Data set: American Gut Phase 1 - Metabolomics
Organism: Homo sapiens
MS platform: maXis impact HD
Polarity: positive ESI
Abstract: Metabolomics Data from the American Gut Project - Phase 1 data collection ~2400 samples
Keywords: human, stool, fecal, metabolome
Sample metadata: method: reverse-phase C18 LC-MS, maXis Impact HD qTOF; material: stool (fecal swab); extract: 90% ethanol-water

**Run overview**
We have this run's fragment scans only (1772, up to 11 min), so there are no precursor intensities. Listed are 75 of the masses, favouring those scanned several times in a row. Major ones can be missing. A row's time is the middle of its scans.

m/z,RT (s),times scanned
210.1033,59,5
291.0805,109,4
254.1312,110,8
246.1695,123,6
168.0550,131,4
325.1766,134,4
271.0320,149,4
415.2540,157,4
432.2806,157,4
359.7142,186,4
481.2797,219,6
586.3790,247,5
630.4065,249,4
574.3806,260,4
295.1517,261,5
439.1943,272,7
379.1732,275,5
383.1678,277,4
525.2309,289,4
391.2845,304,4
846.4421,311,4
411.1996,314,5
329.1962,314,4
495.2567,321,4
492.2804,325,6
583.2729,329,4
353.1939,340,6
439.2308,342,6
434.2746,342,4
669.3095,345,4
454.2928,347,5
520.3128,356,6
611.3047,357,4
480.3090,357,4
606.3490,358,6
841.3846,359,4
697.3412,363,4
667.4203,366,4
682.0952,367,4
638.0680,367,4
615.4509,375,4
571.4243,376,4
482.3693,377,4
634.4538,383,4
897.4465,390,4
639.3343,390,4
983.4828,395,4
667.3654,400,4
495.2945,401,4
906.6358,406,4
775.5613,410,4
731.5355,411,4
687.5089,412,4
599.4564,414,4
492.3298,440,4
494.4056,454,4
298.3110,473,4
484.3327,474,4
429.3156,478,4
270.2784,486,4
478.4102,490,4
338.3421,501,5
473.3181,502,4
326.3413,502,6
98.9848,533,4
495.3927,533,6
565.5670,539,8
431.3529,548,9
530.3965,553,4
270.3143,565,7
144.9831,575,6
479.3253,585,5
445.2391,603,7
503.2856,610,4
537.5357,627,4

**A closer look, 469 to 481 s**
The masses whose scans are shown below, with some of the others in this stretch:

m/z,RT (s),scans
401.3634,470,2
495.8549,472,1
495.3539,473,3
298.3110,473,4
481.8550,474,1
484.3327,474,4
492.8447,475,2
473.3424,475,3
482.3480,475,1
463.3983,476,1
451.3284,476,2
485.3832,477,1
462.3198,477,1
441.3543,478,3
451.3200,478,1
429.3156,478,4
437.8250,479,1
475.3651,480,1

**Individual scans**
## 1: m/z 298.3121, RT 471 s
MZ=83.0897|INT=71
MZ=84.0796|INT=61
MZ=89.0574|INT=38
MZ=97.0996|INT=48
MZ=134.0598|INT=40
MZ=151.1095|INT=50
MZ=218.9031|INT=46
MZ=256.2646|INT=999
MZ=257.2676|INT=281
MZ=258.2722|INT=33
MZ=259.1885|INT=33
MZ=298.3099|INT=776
Composition C19H40NO+; not identified further. A better scan would help confirm this.

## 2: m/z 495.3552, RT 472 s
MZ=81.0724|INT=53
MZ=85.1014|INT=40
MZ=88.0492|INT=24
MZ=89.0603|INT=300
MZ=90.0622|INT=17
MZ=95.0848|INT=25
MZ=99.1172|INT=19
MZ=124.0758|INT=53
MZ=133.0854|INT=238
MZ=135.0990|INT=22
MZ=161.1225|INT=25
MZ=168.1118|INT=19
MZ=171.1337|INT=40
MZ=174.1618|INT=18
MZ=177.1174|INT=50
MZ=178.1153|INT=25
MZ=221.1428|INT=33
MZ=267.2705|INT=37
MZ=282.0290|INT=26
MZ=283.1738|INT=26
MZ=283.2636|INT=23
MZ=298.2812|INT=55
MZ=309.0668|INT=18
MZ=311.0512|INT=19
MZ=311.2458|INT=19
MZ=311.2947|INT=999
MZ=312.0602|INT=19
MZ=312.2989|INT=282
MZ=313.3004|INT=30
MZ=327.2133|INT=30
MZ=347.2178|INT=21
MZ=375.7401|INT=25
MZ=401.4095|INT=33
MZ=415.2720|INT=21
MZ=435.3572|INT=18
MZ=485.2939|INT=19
Best ion formula, uncertain: C24H52N2O6P+. A better scan would help confirm this.
Peak assignments: 311.2947 = C20H39O2+ | 124.0758 = C7H10NO+

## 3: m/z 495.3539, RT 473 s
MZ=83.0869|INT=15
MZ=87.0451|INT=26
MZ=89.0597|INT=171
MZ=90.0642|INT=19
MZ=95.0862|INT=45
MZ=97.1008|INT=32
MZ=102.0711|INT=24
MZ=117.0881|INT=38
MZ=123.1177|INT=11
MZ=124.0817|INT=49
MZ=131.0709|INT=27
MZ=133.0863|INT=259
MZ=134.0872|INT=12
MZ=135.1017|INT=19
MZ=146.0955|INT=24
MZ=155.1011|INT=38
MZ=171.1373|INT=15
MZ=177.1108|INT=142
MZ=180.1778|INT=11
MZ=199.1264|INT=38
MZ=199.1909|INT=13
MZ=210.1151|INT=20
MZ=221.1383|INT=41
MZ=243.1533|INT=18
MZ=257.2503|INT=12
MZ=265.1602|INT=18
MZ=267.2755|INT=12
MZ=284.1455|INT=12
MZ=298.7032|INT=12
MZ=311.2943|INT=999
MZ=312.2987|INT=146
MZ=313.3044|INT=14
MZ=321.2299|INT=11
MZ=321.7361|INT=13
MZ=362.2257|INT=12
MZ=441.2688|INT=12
Best ion formula, uncertain: C24H52N2O6P+. A better scan would help confirm this.
Peak assignments: 311.2943 = C20H39O2+ | 95.0862 = C7H11+

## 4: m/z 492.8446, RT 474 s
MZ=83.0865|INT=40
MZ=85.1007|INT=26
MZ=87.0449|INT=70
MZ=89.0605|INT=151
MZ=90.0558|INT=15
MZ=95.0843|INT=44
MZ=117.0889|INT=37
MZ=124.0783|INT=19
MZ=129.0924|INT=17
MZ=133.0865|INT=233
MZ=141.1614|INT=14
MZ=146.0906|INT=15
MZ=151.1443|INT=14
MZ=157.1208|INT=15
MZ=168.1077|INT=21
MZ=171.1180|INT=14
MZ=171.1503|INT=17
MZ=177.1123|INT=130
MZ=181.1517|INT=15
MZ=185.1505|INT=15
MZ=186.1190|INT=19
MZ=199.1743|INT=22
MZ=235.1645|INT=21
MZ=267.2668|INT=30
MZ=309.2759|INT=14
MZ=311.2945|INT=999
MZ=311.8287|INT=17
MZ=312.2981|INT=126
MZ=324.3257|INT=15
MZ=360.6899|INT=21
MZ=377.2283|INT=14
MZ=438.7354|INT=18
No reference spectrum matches. No confident formula. Fragments with one fitting formula: 89.0605 C4H9O2+, 87.0449 C4H7O2+.

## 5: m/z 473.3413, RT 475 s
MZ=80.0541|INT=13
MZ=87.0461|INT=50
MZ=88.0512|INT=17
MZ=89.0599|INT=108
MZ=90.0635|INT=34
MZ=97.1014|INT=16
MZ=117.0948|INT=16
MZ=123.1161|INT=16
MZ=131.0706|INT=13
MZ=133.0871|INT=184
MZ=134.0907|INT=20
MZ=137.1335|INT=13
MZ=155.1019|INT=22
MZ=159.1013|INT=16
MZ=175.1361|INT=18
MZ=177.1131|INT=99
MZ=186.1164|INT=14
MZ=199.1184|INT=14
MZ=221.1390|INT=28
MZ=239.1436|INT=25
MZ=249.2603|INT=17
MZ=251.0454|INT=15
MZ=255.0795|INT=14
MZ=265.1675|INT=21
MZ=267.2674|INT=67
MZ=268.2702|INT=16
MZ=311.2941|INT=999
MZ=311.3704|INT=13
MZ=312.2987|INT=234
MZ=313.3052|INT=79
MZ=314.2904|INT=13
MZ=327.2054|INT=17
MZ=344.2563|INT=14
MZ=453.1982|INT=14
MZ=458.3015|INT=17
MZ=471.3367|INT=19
Likely Phylloquinone, CC(=CCC1=C(C)C(=O)c2ccccc2C1=O)CCCC(C)CCCC(C)CCCC(C)C or a close isomer (C31H46O2, [M+Na]+). A better scan would help confirm this.
Peak assignments: 311.2941 = C20H39O2+ | 267.2674 = C18H35O+
Possible structures for C31H46O2 [M+Na]+ (probability): Phylloquinone, CC(=CCC1=C(C)C(=O)c2ccccc2C1=O)CCCC(C)CCCC(C)CCCC(C)C, p=0.41 | other, p=0.59

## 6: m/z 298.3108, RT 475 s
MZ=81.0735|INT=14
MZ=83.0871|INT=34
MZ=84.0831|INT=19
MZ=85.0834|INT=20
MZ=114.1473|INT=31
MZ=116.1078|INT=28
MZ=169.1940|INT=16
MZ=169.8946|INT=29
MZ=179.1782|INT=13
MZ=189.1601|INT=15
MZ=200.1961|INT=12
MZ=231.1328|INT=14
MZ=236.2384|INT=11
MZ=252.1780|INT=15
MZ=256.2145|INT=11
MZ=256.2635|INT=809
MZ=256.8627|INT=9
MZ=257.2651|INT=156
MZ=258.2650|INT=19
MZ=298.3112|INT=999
Tentatively N-ethylheptadecanamide, CCCCCCCCCCCCCCCCC(=O)NCC or a related isomer (C19H39NO, [M+H]+). Likely class: Fatty Acyls. A better scan would help confirm this.
Peak assignments: 298.3112 = C19H40NO+ (precursor) | 256.2635 = C16H34NO+

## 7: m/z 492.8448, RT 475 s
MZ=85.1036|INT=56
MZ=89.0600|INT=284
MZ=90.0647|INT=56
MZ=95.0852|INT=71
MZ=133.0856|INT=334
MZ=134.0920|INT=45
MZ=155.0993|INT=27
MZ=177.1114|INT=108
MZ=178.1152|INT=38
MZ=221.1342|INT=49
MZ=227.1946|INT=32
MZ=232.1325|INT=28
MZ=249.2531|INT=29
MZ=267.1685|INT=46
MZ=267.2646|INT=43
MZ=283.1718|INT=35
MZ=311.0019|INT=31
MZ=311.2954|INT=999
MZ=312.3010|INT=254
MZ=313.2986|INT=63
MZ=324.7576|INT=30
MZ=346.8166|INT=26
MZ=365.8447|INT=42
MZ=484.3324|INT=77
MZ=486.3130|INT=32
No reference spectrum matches. No confident formula. Fragments with one fitting formula: 95.0852 C7H11+, 89.0600 C4H9O2+.

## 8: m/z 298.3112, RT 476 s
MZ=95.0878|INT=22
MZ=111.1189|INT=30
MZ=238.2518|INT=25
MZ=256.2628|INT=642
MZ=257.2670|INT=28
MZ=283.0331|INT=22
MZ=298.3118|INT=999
C19H40NO+; most likely C19H39NO as [M+H]+. No structure assigned.
Peak assignments: 298.3118 = C19H40NO+ (precursor) | 256.2628 = C16H34NO+

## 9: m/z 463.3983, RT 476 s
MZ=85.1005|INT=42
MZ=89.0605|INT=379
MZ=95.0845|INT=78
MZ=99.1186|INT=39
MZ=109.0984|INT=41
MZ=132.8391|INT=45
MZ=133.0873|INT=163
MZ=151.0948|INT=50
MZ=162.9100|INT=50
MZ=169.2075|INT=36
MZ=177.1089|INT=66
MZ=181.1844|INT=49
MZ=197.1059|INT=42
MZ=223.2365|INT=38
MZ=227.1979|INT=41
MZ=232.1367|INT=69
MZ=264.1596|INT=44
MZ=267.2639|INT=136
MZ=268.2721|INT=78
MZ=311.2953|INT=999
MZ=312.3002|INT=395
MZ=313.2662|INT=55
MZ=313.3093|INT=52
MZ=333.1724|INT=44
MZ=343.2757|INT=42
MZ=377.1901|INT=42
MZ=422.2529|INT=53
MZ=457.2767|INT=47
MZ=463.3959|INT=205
Best ion formula, uncertain: C26H55O6+.

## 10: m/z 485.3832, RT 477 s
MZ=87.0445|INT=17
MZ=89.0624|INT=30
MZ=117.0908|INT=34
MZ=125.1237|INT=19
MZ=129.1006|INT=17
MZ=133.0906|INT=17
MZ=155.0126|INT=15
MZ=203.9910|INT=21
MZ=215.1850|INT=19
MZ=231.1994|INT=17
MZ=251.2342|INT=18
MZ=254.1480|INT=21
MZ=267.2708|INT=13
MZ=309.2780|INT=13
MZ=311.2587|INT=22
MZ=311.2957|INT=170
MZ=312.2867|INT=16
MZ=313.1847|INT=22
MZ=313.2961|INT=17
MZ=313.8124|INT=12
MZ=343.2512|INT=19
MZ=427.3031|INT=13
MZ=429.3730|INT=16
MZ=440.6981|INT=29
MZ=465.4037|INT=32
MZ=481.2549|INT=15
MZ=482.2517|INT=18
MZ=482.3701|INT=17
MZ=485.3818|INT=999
Best ion formula, uncertain: C28H53O6+. A better scan would help confirm this.

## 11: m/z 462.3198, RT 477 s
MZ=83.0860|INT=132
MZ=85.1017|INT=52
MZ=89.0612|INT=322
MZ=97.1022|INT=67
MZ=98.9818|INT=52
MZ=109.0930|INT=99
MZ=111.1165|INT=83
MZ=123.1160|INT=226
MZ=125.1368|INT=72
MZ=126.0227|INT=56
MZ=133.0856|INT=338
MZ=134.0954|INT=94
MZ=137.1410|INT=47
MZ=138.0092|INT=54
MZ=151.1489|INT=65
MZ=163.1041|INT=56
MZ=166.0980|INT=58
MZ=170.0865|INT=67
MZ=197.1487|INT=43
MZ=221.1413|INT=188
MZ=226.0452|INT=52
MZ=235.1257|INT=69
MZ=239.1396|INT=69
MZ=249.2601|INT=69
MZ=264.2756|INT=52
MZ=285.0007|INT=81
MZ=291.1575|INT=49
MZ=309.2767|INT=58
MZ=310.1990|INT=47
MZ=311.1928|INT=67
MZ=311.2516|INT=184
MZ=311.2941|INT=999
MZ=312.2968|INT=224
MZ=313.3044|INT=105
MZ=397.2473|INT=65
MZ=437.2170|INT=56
Best ion formula, uncertain: C27H44NO5+. A better scan would help confirm this.
Peak assignments: 311.2941 = C20H39O2+ | 310.1990 = C17H28NO4+ | 309.2767 = C20H37O2+ | 291.1575 = C17H23O4+ | 123.1160 = C9H15+ | 111.1165 = C8H15+ | 85.1017 = C6H13+ | 83.0860 = C6H11+

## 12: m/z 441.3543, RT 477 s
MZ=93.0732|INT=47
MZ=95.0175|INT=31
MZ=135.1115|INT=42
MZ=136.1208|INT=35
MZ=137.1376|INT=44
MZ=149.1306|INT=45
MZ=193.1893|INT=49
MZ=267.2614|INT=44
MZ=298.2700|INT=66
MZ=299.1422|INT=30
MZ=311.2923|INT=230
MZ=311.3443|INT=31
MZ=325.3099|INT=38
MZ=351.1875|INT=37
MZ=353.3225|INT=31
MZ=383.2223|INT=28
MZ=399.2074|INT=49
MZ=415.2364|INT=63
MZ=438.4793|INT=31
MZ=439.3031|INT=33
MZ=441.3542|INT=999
Best ion formula, uncertain: C26H49O5+. A better scan would help confirm this.

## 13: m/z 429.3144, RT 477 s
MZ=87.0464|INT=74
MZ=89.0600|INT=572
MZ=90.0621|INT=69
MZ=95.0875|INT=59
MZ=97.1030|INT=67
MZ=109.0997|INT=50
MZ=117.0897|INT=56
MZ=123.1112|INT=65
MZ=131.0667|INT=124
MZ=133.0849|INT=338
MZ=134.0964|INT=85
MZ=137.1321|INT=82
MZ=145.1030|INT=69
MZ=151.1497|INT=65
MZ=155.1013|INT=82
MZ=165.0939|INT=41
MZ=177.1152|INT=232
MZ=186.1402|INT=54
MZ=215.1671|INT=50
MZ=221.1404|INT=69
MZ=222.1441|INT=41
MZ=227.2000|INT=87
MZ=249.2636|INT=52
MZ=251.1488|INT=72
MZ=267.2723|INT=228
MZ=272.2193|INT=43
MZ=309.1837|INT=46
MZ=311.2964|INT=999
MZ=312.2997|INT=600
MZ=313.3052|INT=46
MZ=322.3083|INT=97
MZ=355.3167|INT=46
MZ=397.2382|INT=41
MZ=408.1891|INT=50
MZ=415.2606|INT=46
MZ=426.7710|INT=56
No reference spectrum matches. No confident formula. Fragments with one fitting formula: 137.1321 C10H17+, 134.0964 C9H12N+, 89.0600 C4H9O2+.

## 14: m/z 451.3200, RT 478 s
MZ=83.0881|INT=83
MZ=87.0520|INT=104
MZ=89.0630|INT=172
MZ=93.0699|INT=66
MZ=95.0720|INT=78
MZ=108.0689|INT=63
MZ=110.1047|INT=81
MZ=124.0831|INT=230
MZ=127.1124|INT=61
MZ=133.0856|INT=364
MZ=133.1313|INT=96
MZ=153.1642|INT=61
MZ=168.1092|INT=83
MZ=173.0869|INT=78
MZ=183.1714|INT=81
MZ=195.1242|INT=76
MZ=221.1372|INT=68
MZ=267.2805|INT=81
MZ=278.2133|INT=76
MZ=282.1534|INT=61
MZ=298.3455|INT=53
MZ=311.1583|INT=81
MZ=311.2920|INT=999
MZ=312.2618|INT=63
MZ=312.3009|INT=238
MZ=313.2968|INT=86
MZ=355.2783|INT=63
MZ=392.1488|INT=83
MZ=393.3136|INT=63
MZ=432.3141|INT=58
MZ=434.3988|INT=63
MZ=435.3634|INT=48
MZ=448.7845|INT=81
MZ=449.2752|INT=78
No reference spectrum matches. No confident formula. Fragments with one fitting formula: 153.1642 C11H21+, 127.1124 C8H15O+, 93.0699 C7H9+.

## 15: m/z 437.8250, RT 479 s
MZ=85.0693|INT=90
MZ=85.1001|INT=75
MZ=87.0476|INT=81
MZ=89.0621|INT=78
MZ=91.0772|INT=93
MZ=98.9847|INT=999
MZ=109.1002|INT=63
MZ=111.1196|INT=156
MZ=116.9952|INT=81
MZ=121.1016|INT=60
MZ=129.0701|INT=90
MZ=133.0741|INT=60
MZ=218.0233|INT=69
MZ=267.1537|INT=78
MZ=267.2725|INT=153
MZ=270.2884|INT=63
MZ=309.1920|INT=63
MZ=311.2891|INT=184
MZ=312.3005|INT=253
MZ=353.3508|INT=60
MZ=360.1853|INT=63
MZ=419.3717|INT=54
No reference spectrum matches. No confident formula. Fragments with one fitting formula: 129.0701 C10H9+, 121.1016 C9H13+, 109.1002 C8H13+, 85.1001 C6H13+.

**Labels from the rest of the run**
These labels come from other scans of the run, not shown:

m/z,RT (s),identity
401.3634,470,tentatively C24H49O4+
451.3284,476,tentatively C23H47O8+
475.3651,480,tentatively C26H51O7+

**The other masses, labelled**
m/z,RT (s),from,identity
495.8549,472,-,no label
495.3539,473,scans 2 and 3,tentatively C24H52N2O6P+
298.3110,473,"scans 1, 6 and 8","tentatively N-ethylheptadecanamide or an isomer, C19H39NO [M+H]+, usually a lab contaminant"
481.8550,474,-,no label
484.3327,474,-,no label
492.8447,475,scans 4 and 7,no label
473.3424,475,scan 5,"likely Phylloquinone or an isomer, C31H46O2 [M+Na]+"
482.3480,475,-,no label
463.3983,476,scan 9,tentatively C26H55O6+
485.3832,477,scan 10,tentatively C28H53O6+
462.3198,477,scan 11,tentatively C27H44NO5+
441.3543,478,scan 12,tentatively C26H49O5+
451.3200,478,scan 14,no label
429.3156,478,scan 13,no label
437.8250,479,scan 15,no label